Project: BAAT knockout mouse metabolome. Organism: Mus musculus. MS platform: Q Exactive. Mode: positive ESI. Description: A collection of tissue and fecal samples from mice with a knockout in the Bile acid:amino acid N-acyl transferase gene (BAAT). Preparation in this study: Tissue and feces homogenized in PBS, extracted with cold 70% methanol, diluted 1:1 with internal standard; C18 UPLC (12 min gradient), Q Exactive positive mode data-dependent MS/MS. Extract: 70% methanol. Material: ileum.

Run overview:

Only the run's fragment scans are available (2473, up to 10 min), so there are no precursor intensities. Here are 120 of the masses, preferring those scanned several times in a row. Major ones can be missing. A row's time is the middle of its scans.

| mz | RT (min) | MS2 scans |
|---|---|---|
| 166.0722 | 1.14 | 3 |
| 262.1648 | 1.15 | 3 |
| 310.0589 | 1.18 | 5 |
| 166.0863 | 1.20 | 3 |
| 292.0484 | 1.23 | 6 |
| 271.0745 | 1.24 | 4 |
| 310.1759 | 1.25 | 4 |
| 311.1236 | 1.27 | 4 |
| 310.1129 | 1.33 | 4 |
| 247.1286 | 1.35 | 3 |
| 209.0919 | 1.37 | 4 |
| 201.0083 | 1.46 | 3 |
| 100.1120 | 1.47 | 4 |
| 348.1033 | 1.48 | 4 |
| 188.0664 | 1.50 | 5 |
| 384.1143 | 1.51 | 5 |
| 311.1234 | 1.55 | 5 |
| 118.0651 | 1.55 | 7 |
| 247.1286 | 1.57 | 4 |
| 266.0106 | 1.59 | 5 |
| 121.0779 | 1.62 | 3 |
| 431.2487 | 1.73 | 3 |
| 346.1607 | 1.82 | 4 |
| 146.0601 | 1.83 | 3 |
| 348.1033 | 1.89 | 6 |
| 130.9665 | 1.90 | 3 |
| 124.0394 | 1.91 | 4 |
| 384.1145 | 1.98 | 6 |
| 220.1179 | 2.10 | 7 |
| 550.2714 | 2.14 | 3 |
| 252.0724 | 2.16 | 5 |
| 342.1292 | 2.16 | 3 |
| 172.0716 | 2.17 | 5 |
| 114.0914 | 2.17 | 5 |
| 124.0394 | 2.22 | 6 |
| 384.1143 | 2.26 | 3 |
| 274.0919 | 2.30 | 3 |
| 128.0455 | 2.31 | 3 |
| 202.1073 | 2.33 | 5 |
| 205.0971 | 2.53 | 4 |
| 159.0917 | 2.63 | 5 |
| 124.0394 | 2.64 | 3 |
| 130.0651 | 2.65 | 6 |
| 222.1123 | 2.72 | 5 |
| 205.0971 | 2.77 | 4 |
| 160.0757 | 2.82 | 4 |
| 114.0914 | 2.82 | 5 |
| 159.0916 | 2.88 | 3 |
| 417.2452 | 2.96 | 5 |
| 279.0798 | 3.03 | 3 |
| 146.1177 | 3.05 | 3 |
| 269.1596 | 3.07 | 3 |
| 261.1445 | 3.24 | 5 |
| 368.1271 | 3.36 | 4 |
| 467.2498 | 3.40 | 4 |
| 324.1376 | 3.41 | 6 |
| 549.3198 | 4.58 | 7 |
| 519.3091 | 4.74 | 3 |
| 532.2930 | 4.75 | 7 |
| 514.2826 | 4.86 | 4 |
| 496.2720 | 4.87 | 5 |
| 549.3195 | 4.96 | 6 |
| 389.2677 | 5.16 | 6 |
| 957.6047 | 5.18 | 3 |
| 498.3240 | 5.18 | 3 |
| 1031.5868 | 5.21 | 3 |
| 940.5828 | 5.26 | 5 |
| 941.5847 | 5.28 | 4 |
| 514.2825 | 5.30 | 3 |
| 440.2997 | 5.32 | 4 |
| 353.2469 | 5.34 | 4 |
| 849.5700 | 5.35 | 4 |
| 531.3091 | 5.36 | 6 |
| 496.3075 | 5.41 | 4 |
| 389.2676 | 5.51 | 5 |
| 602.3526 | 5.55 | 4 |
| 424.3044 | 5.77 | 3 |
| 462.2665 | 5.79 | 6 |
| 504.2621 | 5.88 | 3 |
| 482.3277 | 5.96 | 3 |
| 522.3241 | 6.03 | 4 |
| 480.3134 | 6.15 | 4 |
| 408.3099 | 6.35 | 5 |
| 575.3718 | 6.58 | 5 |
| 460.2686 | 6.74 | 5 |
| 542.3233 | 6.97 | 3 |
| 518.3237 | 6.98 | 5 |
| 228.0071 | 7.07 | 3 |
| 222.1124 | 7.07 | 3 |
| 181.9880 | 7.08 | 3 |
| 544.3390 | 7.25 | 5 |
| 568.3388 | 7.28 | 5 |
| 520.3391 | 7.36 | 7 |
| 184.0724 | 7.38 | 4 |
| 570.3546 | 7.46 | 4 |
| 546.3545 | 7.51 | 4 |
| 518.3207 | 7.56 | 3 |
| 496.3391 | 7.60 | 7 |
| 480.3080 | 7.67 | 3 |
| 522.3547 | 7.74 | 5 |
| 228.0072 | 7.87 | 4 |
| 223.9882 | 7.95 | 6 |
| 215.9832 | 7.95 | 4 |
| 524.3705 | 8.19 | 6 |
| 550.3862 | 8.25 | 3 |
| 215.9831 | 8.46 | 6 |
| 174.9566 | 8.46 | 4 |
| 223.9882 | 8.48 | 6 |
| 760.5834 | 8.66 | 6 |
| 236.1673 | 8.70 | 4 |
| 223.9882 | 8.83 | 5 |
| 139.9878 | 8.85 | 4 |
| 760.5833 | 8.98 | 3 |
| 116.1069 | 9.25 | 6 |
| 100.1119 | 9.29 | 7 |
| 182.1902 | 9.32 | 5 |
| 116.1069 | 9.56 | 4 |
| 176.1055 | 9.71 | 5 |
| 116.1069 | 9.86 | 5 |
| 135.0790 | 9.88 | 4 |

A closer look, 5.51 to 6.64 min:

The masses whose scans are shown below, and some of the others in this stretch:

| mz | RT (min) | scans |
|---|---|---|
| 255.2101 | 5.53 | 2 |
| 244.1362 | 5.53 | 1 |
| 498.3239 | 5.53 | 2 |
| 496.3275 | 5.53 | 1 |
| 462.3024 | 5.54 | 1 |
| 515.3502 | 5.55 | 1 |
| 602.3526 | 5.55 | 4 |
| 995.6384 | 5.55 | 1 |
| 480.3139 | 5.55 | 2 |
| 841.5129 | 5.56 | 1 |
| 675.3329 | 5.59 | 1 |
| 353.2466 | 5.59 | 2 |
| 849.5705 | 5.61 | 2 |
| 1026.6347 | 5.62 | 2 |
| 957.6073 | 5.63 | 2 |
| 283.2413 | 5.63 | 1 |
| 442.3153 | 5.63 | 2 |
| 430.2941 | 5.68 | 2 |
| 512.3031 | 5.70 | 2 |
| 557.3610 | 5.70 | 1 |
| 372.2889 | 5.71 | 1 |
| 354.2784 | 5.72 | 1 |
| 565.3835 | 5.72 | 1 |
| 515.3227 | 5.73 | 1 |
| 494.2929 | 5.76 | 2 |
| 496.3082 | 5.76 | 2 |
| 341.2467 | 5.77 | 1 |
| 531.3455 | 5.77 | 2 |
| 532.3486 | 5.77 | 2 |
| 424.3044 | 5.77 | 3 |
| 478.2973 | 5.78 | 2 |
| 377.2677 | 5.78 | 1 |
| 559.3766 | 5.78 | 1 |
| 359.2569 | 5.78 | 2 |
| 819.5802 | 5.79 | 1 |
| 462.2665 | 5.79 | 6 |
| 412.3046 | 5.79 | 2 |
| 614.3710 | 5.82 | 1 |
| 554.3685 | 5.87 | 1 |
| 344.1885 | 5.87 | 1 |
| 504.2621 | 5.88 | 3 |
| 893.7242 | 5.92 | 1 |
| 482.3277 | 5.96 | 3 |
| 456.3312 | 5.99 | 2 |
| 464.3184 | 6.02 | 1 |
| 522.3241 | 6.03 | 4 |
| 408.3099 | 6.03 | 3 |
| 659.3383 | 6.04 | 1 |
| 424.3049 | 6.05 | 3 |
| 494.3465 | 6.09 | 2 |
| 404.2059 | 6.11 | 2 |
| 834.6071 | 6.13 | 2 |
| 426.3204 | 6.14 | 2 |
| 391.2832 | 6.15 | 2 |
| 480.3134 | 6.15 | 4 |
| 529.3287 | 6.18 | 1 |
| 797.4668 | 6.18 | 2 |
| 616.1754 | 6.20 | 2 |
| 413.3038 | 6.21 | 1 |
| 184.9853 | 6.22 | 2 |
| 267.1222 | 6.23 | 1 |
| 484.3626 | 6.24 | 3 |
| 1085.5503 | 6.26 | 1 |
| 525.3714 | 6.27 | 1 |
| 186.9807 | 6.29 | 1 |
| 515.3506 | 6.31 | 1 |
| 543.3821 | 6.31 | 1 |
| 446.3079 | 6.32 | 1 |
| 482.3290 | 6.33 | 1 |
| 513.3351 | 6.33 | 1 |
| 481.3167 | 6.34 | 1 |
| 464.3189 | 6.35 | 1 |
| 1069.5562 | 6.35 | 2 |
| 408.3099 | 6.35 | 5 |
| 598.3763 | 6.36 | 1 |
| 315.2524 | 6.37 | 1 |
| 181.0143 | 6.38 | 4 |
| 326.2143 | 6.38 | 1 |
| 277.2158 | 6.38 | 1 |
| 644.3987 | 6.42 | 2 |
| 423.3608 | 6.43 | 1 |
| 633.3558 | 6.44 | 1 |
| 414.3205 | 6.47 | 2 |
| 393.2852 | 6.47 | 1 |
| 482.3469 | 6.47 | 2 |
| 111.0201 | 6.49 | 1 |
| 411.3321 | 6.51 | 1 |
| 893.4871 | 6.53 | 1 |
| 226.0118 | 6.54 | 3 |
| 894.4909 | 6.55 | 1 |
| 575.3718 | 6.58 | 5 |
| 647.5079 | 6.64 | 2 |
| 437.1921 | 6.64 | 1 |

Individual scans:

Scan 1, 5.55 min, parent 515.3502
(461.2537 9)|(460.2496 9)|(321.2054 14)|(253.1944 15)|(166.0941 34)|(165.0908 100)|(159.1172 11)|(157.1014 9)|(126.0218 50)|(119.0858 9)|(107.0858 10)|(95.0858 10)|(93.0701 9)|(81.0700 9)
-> Tentatively CC(CCC(=O)NCCS(C)=O)C1CCC2C3C(O)CC4CC(O)CCC4(C)C3CC(O)C12C (C27H47NO5S, [M+NH4]+). Class: Steroids and steroid derivatives. This scan alone may not settle the call.
Peaks: 321.2054: C19H29O4+; 253.1944: C19H25+; 165.0908: C10H13O2+; 159.1172: C12H15+; 157.1014: C12H13+; 126.0218: C2H8NO3S+; 119.0858: C9H11+; 107.0858: C8H11+; 95.0858: C7H11+; 93.0701: C7H9+; 81.0700: C6H9+
Chance of each structure for C27H47NO5S [M+NH4]+: CC(CCC(=O)NCCS(C)=O)C1CCC2C3C(O)CC4CC(O)CCC4(C)C3CC(O)C12C, p=0.69; not listed, p=0.31

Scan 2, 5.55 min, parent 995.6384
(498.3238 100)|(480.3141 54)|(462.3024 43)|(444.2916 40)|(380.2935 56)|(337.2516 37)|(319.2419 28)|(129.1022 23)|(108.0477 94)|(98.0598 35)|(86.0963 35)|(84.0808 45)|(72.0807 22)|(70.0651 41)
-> Elutes with scan 1, and the two masses fit one molecule, C27H47NO5S, as [M+NH4]+ there and [2M+H]+ here. The ion is then C54H95N2O10S2+.
Peaks: 498.3238: C27H48NO5S+; 480.3141: C27H46NO4S+; 462.3024: C27H44NO3S+; 444.2916: C27H42NO2S+; 380.2935: C26H38NO+; 129.1022: C6H13N2O+; 108.0477: C3H10NOS+; 98.0598: C5H8NO+; 86.0963: C5H12N+; 84.0808: C5H10N+; 72.0807: C4H10N+; 70.0651: C4H8N+

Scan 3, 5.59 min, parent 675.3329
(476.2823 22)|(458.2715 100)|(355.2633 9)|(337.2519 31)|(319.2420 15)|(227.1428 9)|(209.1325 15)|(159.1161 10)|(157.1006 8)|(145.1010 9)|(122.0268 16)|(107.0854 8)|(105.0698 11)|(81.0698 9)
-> The ion is C34H52NaO12+. Another ion of the same compound would help confirm this.
Peaks: 355.2633: C24H35O2+; 337.2519: C24H33O+; 319.2420: C24H31+; 227.1428: C16H19O+; 209.1325: C16H17+; 159.1161: C12H15+; 157.1006: C12H13+; 145.1010: C11H13+; 107.0854: C8H11+; 105.0698: C8H9+; 81.0698: C6H9+

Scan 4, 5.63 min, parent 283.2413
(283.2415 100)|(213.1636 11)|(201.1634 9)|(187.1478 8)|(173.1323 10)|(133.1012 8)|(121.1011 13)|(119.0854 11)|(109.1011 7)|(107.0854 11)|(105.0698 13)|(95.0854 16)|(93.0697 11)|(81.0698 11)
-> The ion is C21H31+.
Peaks: 283.2415: precursor; 213.1636: C16H21+ (loss of C5H10); 201.1634: C15H21+ (loss of C6H10); 187.1478: C14H19+ (loss of C7H12); 173.1323: C13H17+ (loss of C8H14); 133.1012: C10H13+ (loss of C11H18); 121.1011: C9H13+ (loss of C12H18); 119.0854: C9H11+ (loss of C12H20); 109.1011: C8H13+ (loss of C13H18); 107.0854: C8H11+ (loss of C13H20); 105.0698: C8H9+ (loss of C13H22); 95.0854: C7H11+ (loss of C14H20); 93.0697: C7H9+ (loss of C14H22); 81.0698: C6H9+
Chance of each structure for C21H34O2 [M+H-2H2O]+: C=CC1CCC2C3C(O)CC4CC(O)CCC4(C)C3CCC12C, p=0.16; C=CC1CCC2C3CCC4CC(O)CCC4(C)C3CC(O)C12C, p=0.09; not listed, p=0.75

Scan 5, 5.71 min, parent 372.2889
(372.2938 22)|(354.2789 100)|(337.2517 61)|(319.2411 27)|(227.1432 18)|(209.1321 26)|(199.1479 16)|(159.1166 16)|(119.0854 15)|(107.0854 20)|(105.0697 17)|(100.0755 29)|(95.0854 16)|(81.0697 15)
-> The ion is C24H38NO2+.
Peaks: 372.2938: precursor; 354.2789: C24H36NO+ (loss of H2O); 337.2517: C24H33O+ (loss of H2O + NH3); 319.2411: C24H31+ (loss of 2 H2O + NH3); 227.1432: C16H19O+ (loss of C8H19NO); 199.1479: C15H19+ (loss of C9H19NO2); 159.1166: C12H15+; 119.0854: C9H11+; 107.0854: C8H11+; 105.0697: C8H9+; 100.0755: C5H10NO+; 95.0854: C7H11+; 81.0697: C6H9+

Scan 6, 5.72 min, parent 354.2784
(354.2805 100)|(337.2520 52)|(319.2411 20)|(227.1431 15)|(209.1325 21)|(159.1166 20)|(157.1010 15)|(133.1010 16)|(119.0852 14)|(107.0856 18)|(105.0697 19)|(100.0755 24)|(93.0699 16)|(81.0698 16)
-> The ion is C24H36NO+. Class: Steroids and steroid derivatives.
Peaks: 354.2805: precursor; 337.2520: C24H33O+ (loss of NH3); 319.2411: C24H31+ (loss of H2O + NH3); 227.1431: C16H19O+ (loss of C8H17N); 209.1325: C16H17+ (loss of C8H19NO); 159.1166: C12H15+ (loss of C12H21NO); 157.1010: C12H13+ (loss of C12H23NO); 133.1010: C10H13+; 119.0852: C9H11+; 107.0856: C8H11+; 105.0697: C8H9+; 100.0755: C5H10NO+; 93.0699: C7H9+; 81.0698: C6H9+

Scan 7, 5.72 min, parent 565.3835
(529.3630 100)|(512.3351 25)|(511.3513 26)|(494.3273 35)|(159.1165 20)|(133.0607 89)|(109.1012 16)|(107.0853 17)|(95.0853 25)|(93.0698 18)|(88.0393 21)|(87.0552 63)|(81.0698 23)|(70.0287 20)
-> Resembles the [M+H]+ spectrum of Asn-aMCA (CC(CCC(=O)NC(CC(N)=O)C(=O)O)C1CCC2C3C(O)C(O)C4CC(O)CCC4(C)C3CCC12C, m/z 523.3378); the precursor differs by +C3H6. Ion C31H53N2O7+, neutral C31H52N2O7. The formula is firmer than the structure.
Peaks: 529.3630: C31H49N2O5+ (loss of 2 H2O); 512.3351: C31H46NO5+ (loss of 2 H2O + NH3); 511.3513: C31H47N2O4+ (loss of 3 H2O); 494.3273: C31H44NO4+; 159.1165: C12H15+; 133.0607: C4H9N2O3+; 109.1012: C8H13+; 95.0853: C7H11+; 88.0393: C3H6NO2+; 87.0552: C3H7N2O+; 81.0698: C6H9+

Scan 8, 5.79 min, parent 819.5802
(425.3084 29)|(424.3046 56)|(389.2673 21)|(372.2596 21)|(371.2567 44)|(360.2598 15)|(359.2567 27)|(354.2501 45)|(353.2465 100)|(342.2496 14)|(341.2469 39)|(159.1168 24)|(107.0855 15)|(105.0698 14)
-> By mass alone: 159.1168 C12H15+, 107.0855 C8H11+, 105.0698 C8H9+.

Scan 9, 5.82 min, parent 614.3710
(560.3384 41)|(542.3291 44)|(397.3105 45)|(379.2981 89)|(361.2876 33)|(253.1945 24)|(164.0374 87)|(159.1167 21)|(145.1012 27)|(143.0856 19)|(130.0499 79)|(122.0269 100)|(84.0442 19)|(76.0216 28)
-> C32H56NO8S+; most likely C32H55NO8S as [M+H]+. No structure assigned.
Peaks: 560.3384: C32H50NO5S+ (loss of 3 H2O); 542.3291: C32H48NO4S+; 397.3105: C27H41O2+; 253.1945: C19H25+; 164.0374: C5H10NO3S+; 159.1167: C12H15+; 145.1012: C11H13+; 143.0856: C11H11+; 130.0499: C5H8NO3+; 122.0269: C3H8NO2S+; 84.0442: C4H6NO+; 76.0216: C2H6NS+

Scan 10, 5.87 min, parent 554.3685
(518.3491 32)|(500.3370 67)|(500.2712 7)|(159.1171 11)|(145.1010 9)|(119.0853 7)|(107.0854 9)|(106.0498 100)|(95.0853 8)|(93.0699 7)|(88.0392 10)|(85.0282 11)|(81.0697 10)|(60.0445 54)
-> C30H52NO8+; most likely C30H51NO8 as [M+H]+. No structure assigned. Class: Steroids and steroid derivatives.
Peaks: 518.3491: C30H48NO6+ (loss of 2 H2O); 500.3370: C30H46NO5+ (loss of 3 H2O); 159.1171: C12H15+; 145.1010: C11H13+; 119.0853: C9H11+; 107.0854: C8H11+; 106.0498: C3H8NO3+; 95.0853: C7H11+; 93.0699: C7H9+; 88.0392: C3H6NO2+; 85.0282: C4H5O2+; 81.0697: C6H9+; 60.0445: C2H6NO+

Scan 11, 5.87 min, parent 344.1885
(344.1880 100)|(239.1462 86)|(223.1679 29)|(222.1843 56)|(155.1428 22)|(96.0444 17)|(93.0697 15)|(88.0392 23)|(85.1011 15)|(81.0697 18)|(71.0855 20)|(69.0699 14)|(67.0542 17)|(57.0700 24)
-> C17H30NO4S+; most likely C17H29NO4S as [M+H]+. No structure assigned. Class: Carboxylic acids and derivatives.
Peaks: 344.1880: precursor; 239.1462: C14H23OS+ (loss of C3H7NO3); 222.1843: C14H24NO+ (loss of C3H6O3S); 155.1428: C10H19O+ (loss of C7H11NO3S); 96.0444: C5H6NO+; 93.0697: C7H9+; 88.0392: C3H6NO2+; 85.1011: C6H13+; 81.0697: C6H9+; 71.0855: C5H11+; 69.0699: C5H9+; 67.0542: C5H7+; 57.0700: C4H9+

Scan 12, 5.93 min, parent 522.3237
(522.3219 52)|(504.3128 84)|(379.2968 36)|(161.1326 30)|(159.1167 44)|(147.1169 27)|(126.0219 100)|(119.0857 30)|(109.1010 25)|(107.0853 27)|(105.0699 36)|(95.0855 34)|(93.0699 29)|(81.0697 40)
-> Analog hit: (((3a,4b,7a)-3,4,7-trihydroxy-24-oxocholan-24-yl)amino)ethanesulfonic acid | CC(CCC(=O)NCCS(=O)(=O)O)C1CCC2C3C(O)CC4C(O)C(O)CCC4(C)C3CCC12C | [M+H-2H2O]+ | delta +42.0470 | +C3H6. That gives C29H48NO5S+. Treat the relationship as a lead only.
Peaks: 522.3219: precursor; 161.1326: C12H17+; 159.1167: C12H15+; 147.1169: C11H15+; 126.0219: C2H8NO3S+; 119.0857: C9H11+; 109.1010: C8H13+; 107.0853: C8H11+; 105.0699: C8H9+; 95.0855: C7H11+; 93.0699: C7H9+; 81.0697: C6H9+

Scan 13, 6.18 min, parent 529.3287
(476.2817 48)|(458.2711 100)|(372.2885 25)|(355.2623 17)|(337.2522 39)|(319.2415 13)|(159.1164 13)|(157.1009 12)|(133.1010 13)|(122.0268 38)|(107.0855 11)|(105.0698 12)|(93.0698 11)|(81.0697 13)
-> Formula C27H45NO6S, ion [M+NH4]+. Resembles Cys-CA (CC(CCC(=O)NC(CS)C(=O)O)C1CCC2C3C(O)CC4CC(O)CCC4(C)C3CC(O)C12C) but not peak for peak; possibly an isomer.
Peaks: 476.2817: C27H42NO4S+ (loss of 2 H2O + NH3); 458.2711: C27H40NO3S+; 159.1164: C12H15+; 157.1009: C12H13+; 122.0268: C3H8NO2S+; 107.0855: C8H11+

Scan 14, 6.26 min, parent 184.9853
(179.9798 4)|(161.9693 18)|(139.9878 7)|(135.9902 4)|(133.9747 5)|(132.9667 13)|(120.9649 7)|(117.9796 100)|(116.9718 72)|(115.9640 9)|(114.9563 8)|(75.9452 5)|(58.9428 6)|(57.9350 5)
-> Reads as inorganic or metal-containing ion.

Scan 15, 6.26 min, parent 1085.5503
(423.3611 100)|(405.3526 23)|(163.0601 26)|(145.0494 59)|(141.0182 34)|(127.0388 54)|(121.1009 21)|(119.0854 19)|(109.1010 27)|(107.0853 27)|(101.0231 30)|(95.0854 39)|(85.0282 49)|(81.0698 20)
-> C54H85O22+; most likely C54H84O22 as [M+H]+. No structure assigned.
Peaks: 423.3611: C30H47O+; 405.3526: C30H45+; 163.0601: C6H11O5+; 145.0494: C6H9O4+; 141.0182: C6H5O4+; 127.0388: C6H7O3+; 121.1009: C9H13+; 119.0854: C9H11+; 109.1010: C8H13+; 107.0853: C8H11+; 101.0231: C4H5O3+; 95.0854: C7H11+; 85.0282: C4H5O2+; 81.0698: C6H9+
Chance of each structure for C54H84O22 [M+H]+: CC1=C(O)C(=O)CC(OC2CC(C)(C)CC3C4=CCC5C6(C)CCC(OC7OC(C(=O)O)C(O)C(O)C7OC7OC(CO)C(O)C(O)C7OC7OC(CO)C(O)C(O)C7O)C(C)(CO)C6CCC5(C)C4(C)CCC23C)O1, p=0.23; CC1=C(O)C(=O)CC(OC23CCC(C)(C)CC2C2=CCC4C5(C)CCC(OC6OC(C(=O)O)C(O)C(O)C6OC6OC(CO)C(O)C(O)C6OC6OC(CO)C(O)C(O)C6O)C(C)(CO)C5CCC4(C)C2(C)CC3C)O1, p=0.03; not listed, p=0.74

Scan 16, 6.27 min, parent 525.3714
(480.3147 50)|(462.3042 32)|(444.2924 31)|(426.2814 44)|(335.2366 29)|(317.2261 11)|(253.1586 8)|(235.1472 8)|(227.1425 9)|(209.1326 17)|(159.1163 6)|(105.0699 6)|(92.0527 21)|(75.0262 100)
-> Ion formula probably C29H53N2O4S+.
Peaks: 480.3147: C27H46NO4S+ (loss of C2H7N); 462.3042: C27H44NO3S+; 444.2924: C27H42NO2S+; 426.2814: C27H40NOS+; 335.2366: C16H35N2O3S+ (loss of C13H18O); 317.2261: C16H33N2O2S+; 227.1425: C16H19O+; 159.1163: C12H15+; 105.0699: C8H9+; 92.0527: C3H10NS+; 75.0262: C3H7S+

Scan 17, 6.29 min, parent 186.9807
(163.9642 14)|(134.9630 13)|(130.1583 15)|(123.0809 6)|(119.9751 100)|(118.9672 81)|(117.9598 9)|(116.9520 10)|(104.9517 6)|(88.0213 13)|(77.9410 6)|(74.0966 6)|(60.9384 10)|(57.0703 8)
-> Reads as inorganic or metal-containing ion.

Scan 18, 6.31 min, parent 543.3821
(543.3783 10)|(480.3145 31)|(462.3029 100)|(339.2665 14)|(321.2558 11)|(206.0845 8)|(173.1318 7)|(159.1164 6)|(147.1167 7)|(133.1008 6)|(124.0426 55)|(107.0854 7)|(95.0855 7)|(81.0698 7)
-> Ion formula probably C29H55N2O5S+. This spectrum alone may not be enough to confirm it.
Peaks: 543.3783: precursor; 480.3145: C27H46NO4S+; 462.3029: C27H44NO3S+; 321.2558: C16H37N2O2S+; 206.0845: C8H16NO3S+; 173.1318: C13H17+; 159.1164: C12H15+; 147.1167: C11H15+; 133.1008: C10H13+; 124.0426: C3H10NO2S+; 107.0854: C8H11+; 95.0855: C7H11+; 81.0698: C6H9+

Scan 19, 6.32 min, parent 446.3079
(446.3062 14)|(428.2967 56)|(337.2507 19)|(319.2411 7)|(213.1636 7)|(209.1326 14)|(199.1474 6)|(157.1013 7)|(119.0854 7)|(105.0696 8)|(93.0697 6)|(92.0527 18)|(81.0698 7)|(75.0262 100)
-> Ion formula probably C27H44NO2S+.
Peaks: 446.3062: precursor; 428.2967: C27H42NOS+ (loss of H2O); 319.2411: C24H31+; 213.1636: C16H21+; 209.1326: C16H17+; 199.1474: C15H19+; 157.1013: C12H13+; 119.0854: C9H11+; 105.0696: C8H9+; 93.0697: C7H9+; 92.0527: C3H10NS+; 81.0698: C6H9+; 75.0262: C3H7S+

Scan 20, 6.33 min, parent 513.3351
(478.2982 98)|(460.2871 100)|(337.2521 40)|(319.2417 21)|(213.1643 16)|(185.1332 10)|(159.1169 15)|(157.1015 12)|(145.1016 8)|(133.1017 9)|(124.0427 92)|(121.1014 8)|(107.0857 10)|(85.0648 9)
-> Ion formula probably C27H49N2O5S+. Class: Steroids and steroid derivatives.
Peaks: 478.2982: C27H44NO4S+ (loss of H2O + NH3); 460.2871: C27H42NO3S+ (loss of 2 H2O + NH3); 213.1643: C16H21+; 185.1332: C14H17+; 159.1169: C12H15+; 157.1015: C12H13+; 145.1016: C11H13+; 133.1017: C10H13+; 124.0427: C3H10NO2S+; 121.1014: C9H13+; 107.0857: C8H11+; 85.0648: C5H9O+
Chance of each structure for C27H45NO5S [M+NH4]+: CC(CCC(=O)NCCS(C)(=O)=O)C1CCC2C3C(O)CC4CC(=O)CCC4(C)C3CCC12C (in silico), p=0.11; not listed, p=0.89

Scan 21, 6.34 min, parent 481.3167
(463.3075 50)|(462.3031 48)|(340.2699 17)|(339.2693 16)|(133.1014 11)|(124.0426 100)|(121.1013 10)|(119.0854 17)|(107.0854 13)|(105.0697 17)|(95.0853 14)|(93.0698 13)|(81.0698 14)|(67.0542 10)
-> C27H46NO4S+; most likely C27H47NO5S as [M+H-H2O]+. No structure assigned. Class: Steroids and steroid derivatives. What was isolated is the M+1 isotope of that ion.

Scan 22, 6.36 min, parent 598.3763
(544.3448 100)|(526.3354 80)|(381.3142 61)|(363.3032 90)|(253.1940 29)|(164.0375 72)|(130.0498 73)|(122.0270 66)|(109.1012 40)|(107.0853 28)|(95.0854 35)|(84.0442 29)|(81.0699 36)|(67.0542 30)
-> Ion formula probably C32H56NO7S+.
Peaks: 544.3448: C32H50NO4S+ (loss of 3 H2O); 526.3354: C32H48NO3S+; 381.3142: C27H41O+; 253.1940: C19H25+; 164.0375: C5H10NO3S+; 130.0498: C5H8NO3+; 122.0270: C3H8NO2S+; 109.1012: C8H13+; 107.0853: C8H11+; 95.0854: C7H11+; 84.0442: C4H6NO+; 81.0699: C6H9+; 67.0542: C5H7+

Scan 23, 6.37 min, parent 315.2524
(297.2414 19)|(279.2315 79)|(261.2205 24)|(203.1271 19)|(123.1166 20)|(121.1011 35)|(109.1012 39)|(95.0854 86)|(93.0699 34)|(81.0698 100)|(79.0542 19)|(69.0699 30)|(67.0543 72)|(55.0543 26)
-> A weak lead: FA 18:1;O2, C18H34O4, [M+H]+.
Peaks: 297.2414: C18H33O3+ (loss of H2O); 279.2315: C18H31O2+ (loss of 2 H2O); 261.2205: C18H29O+ (loss of 3 H2O); 203.1271: C10H19O4+ (loss of C8H16); 123.1166: C9H15+ (loss of C9H20O4); 121.1011: C9H13+; 109.1012: C8H13+; 95.0854: C7H11+; 93.0699: C7H9+; 81.0698: C6H9+; 79.0542: C6H7+; 69.0699: C5H9+; 67.0543: C5H7+; 55.0543: C4H7+

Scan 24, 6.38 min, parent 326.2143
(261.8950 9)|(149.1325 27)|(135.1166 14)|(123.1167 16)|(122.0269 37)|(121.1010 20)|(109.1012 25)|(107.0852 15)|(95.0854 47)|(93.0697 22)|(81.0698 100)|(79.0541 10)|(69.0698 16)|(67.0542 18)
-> Tentatively S-farnesylcysteine, CC(C)=CCCC(C)=CCCC(C)=CCSCC(N)C(=O)O (C18H31NO2S, [M+H]+). Class: Prenol lipids.
Peaks: 149.1325: C11H17+ (loss of C7H15NO2S); 135.1166: C10H15+ (loss of C8H17NO2S); 123.1167: C9H15+; 122.0269: C3H8NO2S+; 121.1010: C9H13+; 109.1012: C8H13+; 107.0852: C8H11+; 95.0854: C7H11+; 93.0697: C7H9+; 81.0698: C6H9+; 79.0541: C6H7+; 69.0698: C5H9+; 67.0542: C5H7+
Chance of each structure for C18H31NO2S [M+H]+: S-farnesylcysteine, CC(C)=CCCC(C)=CCCC(C)=CCSCC(N)C(=O)O, p=0.70; CC(C)=CCCC(C)=CCCC(C)=CCNC(CS)C(=O)O, p=0.08; not listed, p=0.22

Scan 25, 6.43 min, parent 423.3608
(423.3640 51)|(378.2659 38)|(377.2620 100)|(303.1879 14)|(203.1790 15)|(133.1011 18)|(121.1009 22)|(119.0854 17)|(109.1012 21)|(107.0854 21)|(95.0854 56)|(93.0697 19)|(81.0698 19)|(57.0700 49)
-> By mass alone: 133.1011 C10H13+, 121.1009 C9H13+, 119.0854 C9H11+, 109.1012 C8H13+, 107.0854 C8H11+, 95.0854 C7H11+, 93.0697 C7H9+, 81.0698 C6H9+, 57.0700 C4H9+.

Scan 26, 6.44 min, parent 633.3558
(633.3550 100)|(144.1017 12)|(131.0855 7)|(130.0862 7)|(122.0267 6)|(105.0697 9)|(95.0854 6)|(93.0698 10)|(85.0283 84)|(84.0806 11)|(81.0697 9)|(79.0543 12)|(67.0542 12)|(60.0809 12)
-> Formula candidates: C34H53N2O7S+ 0.30. By mass alone: 144.1017 C7H14NO2+, 131.0855 C10H11+, 130.0862 C6H12NO2+, 105.0697 C8H9+, 95.0854 C7H11+, 93.0698 C7H9+, 85.0283 C4H5O2+, 84.0806 C5H10N+, 81.0697 C6H9+, 79.0543 C6H7+, 67.0542 C5H7+, 60.0809 C3H10N+. Possible markers: 85.0283 (the acylcarnitine marker).

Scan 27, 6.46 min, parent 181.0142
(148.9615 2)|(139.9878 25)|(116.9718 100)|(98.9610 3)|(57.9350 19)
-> Reads as inorganic or metal-containing ion.

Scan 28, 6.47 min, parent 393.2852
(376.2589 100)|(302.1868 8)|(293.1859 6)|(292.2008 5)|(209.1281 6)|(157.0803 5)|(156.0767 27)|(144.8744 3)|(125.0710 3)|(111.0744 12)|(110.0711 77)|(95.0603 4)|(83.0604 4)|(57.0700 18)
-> The ion is C21H37N4O3+. This scan alone may not settle the call.
Peaks: 376.2589: C21H34N3O3+ (loss of NH3); 293.1859: C16H25N2O3+ (loss of C5H12N2); 292.2008: C16H26N3O2+ (loss of C5H11NO); 209.1281: C11H17N2O2+ (loss of C10H20N2O); 156.0767: C6H10N3O2+; 110.0711: C5H8N3+; 95.0603: C5H7N2+; 57.0700: C4H9+

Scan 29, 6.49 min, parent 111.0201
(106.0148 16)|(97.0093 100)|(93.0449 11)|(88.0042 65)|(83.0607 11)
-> Not annotated.

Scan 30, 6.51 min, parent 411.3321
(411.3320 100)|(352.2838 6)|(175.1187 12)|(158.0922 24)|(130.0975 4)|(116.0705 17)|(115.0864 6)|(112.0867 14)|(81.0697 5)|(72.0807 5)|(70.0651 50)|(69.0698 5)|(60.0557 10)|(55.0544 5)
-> A weak lead: FA 16:1 amide of arginine, C22H42N4O3, [M+H]+.
Peaks: 411.3320: precursor; 352.2838: C21H38NO3+ (loss of CH5N3); 175.1187: C6H15N4O2+; 158.0922: C6H12N3O2+; 130.0975: C5H12N3O+; 116.0705: C5H10NO2+; 115.0864: C5H11N2O+; 112.0867: C5H10N3+; 81.0697: C6H9+; 72.0807: C4H10N+; 70.0651: C4H8N+; 69.0698: C5H9+; 55.0544: C4H7+

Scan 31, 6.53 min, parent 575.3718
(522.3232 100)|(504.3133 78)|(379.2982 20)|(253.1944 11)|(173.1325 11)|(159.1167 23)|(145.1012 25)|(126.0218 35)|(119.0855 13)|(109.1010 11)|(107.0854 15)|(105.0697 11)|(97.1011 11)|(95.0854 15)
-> [M+NH4]+ of C29H51NO7S; a weak lead is CC(CCCC(C)C1CCC2C3C(O)CC4CC(O)CCC4(C)C3CC(O)C12C)C(=O)NCCS(=O)(=O)O or something close to it. Class: Steroids and steroid derivatives.
Peaks: 522.3232: C29H48NO5S+ (loss of 2 H2O + NH3); 504.3133: C29H46NO4S+; 253.1944: C19H25+; 173.1325: C13H17+; 159.1167: C12H15+; 145.1012: C11H13+; 126.0218: C2H8NO3S+; 119.0855: C9H11+; 109.1010: C8H13+; 107.0854: C8H11+; 105.0697: C8H9+; 97.1011: C7H13+; 95.0854: C7H11+
Chance of each structure for C29H51NO7S [M+NH4]+: CC(CCCC(C)C1CCC2C3C(O)CC4CC(O)CCC4(C)C3CC(O)C12C)C(=O)NCCS(=O)(=O)O, p=0.27; CC(CCCC(C)C1CCC2C3C(O)CC4CC(O)CC(O)C4(C)C3CCC12C)C(=O)NCCS(=O)(=O)O, p=0.03; not listed, p=0.70

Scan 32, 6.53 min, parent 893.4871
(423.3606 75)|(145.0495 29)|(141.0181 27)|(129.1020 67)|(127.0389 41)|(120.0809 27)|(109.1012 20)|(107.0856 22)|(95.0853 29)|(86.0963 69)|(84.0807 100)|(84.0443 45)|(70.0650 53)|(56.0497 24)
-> By mass alone: 145.0495 C6H9O4+, 141.0181 C6H5O4+, 129.1020 C6H13N2O+, 127.0389 C6H7O3+, 120.0809 C8H10N+, 109.1012 C8H13+, 107.0856 C8H11+, 95.0853 C7H11+, 86.0963 C5H12N+, 84.0807 C5H10N+, 84.0443 C4H6NO+, 70.0650 C4H8N+, 56.0497 C3H6N+. Possible markers: 120.0809 (phenylalanine immonium), 86.0963 (leucine or isoleucine immonium), 84.0807 (lysine or pipecolate immonium).

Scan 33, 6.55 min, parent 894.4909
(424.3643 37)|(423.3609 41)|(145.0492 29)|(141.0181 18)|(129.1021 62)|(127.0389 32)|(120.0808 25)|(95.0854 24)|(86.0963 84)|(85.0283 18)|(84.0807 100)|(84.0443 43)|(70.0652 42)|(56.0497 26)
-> By mass alone: 141.0181 C6H5O4+, 129.1021 C6H13N2O+, 127.0389 C6H7O3+, 120.0808 C8H10N+, 95.0854 C7H11+, 86.0963 C5H12N+, 85.0283 C4H5O2+, 84.0807 C5H10N+, 84.0443 C4H6NO+, 70.0652 C4H8N+, 56.0497 C3H6N+. Possible markers: 120.0808 (phenylalanine immonium), 86.0963 (leucine or isoleucine immonium), 84.0807 (lysine or pipecolate immonium).

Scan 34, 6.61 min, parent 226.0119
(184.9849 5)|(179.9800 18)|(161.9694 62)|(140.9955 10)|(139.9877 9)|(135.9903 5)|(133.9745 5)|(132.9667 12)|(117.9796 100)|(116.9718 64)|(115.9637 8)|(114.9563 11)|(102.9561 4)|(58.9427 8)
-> Reads as inorganic or metal-containing ion.

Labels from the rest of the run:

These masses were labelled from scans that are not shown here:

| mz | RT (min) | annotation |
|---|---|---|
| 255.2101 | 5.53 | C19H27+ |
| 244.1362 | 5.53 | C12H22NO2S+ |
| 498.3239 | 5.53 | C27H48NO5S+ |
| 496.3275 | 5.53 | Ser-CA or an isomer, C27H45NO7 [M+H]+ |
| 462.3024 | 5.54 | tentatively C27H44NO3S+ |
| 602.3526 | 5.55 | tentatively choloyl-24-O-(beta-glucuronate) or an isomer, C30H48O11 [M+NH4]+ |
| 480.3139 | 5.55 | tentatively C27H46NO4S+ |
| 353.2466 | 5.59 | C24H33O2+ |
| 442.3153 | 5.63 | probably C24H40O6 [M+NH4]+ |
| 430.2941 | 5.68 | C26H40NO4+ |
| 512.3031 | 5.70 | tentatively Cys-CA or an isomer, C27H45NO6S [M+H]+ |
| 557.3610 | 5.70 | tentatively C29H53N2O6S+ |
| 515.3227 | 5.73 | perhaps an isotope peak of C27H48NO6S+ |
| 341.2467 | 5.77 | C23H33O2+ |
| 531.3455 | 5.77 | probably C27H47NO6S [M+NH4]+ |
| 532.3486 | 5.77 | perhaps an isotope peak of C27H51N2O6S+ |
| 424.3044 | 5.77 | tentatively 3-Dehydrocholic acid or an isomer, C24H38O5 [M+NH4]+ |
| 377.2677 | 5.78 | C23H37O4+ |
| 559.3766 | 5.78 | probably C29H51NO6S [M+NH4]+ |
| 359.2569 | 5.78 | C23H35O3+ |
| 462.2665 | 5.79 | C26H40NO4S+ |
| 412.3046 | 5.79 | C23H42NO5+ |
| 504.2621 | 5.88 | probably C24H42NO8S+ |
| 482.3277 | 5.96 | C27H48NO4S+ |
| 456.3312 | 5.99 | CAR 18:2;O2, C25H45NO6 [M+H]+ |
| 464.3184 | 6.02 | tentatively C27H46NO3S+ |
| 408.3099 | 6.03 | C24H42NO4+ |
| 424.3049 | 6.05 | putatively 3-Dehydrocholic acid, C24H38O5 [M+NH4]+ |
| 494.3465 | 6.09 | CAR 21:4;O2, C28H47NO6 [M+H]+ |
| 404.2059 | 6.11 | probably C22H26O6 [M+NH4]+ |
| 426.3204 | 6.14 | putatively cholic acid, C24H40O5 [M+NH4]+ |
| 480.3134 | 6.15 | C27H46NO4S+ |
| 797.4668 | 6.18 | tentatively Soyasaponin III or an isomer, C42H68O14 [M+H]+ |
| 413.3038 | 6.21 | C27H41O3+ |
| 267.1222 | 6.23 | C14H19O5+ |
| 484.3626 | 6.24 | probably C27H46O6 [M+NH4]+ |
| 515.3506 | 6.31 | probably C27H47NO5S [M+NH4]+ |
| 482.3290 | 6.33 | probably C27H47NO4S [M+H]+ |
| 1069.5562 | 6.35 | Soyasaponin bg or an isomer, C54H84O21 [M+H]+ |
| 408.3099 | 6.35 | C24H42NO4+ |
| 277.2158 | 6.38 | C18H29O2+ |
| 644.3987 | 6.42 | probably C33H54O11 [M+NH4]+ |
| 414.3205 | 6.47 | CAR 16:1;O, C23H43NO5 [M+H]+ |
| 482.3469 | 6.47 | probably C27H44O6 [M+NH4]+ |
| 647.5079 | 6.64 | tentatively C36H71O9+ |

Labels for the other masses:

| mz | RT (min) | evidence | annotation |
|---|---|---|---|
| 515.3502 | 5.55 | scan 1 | tentatively CC(CCC(=O)NCCS(C)=O)C1CCC2C3C(O)CC4CC(O)CCC4(C)C3CC(O)C12C, C27H47NO5S [M+NH4]+ |
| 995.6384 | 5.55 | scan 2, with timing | probably [2M+H]+ of the molecule that gives 515.3502 (C27H47NO5S) |
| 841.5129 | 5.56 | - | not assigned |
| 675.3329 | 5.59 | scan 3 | probably C34H52NaO12+ |
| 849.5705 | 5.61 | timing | probably [2M+H]+ of the molecule that gives 442.3153 (C24H40O6) |
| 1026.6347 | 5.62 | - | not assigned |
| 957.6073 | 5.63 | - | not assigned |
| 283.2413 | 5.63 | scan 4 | C21H31+ |
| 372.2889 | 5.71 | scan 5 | C24H38NO2+ |
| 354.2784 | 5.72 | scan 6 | C24H36NO+ |
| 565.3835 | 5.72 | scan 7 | probably C31H52N2O7 [M+H]+ |
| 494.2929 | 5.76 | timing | probably [M+H-H2O]+ of the molecule that gives 512.3031 (tentatively Cys-CA or an isomer) |
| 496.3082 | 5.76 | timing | probably [M+H-H2O]+ of the molecule that gives 531.3455 (C27H47NO6S) |
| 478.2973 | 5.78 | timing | probably [M+H-2H2O]+ of the molecule that gives 531.3455 (C27H47NO6S) |
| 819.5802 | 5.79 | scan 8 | not assigned |
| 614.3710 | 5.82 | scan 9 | probably C32H55NO8S [M+H]+ |
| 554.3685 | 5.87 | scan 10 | probably C30H51NO8 [M+H]+ |
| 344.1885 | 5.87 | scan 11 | probably C17H29NO4S [M+H]+ |
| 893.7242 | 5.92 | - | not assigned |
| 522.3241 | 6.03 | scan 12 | C29H48NO5S+ |
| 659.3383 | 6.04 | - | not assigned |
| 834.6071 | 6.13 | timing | probably [2M+NH4]+ of the molecule that gives 426.3204 (putatively cholic acid) |
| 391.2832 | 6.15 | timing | probably [M+H-H2O]+ of the molecule that gives 426.3204 (putatively cholic acid) |
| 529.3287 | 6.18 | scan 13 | tentatively Cys-CA or an isomer, C27H45NO6S [M+NH4]+ |
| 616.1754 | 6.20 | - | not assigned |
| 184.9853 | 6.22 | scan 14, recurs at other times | probably an inorganic or metal-containing ion (perhaps background, or a peak's tail) |
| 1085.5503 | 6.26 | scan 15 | probably C54H84O22 [M+H]+ |
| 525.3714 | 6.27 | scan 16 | tentatively C29H53N2O4S+ |
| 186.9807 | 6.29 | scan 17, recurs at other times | probably an inorganic or metal-containing ion (perhaps background, or a peak's tail) |
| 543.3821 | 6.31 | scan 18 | tentatively C29H55N2O5S+ |
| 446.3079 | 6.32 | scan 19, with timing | probably [M+H-2H2O]+ of the molecule that gives 482.3290 (C27H47NO4S) |
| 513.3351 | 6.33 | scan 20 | tentatively C27H49N2O5S+ |
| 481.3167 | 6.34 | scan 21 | perhaps an isotope peak of C27H46NO4S+ |
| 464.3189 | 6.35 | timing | probably [M+H-H2O]+ of the molecule that gives 482.3290 (C27H47NO4S) |
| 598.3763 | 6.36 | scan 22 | tentatively C32H56NO7S+ |
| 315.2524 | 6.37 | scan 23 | tentatively FA 18:1;O2, C18H34O4 [M+H]+ |
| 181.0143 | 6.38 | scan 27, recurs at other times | probably an inorganic or metal-containing ion (perhaps background, or a peak's tail) |
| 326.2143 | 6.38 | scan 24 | tentatively S-farnesylcysteine, C18H31NO2S [M+H]+ |
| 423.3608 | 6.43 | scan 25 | not assigned |
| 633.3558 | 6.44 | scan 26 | not assigned |
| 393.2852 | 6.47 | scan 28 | probably C21H37N4O3+ |
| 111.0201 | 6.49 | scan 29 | not assigned |
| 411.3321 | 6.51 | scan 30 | tentatively FA 16:1 amide of arginine, C22H42N4O3 [M+H]+ |
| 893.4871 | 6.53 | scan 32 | not assigned |
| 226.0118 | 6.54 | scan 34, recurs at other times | probably an inorganic or metal-containing ion (perhaps background, or a peak's tail) |
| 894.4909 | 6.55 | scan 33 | not assigned |
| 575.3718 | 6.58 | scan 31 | tentatively CC(CCCC(C)C1CCC2C3C(O)CC4CC(O)CCC4(C)C3CC(O)C12C)C(=O)NCCS(=O)(=O)O or an isomer, C29H51NO7S [M+NH4]+ |
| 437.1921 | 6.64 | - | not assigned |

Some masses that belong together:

- At 5.55 min, 2 masses probably come from one molecule, tentatively CC(CCC(=O)NCCS(C)=O)C1CCC2C3C(O)CC4CC(O)CCC4(C)C3CC(O)C12C (C27H47NO5S): 515.3502 [M+NH4]+ and 995.6384 [2M+H]+.
- At 5.63 min, 2 masses probably come from one molecule, C24H40O6: 442.3153 [M+NH4]+ and 849.5705 [2M+H]+.
- At 5.70 min, 2 masses probably come from one molecule, tentatively Cys-CA or an isomer (C27H45NO6S): 512.3031 [M+H]+ and 494.2929 [M+H-H2O]+.
- At 5.77 min, 3 masses probably come from one molecule, C27H47NO6S: 531.3455 [M+NH4]+, 496.3082 [M+H-H2O]+ and 478.2973 [M+H-2H2O]+.
- At 6.14 min, 3 masses probably come from one molecule, putatively cholic acid (C24H40O5): 426.3204 [M+NH4]+, 391.2832 [M+H-H2O]+ and 834.6071 [2M+NH4]+.
- At 6.33 min, 3 masses probably come from one molecule, C27H47NO4S: 482.3290 [M+H]+, 464.3189 [M+H-H2O]+ and 446.3079 [M+H-2H2O]+.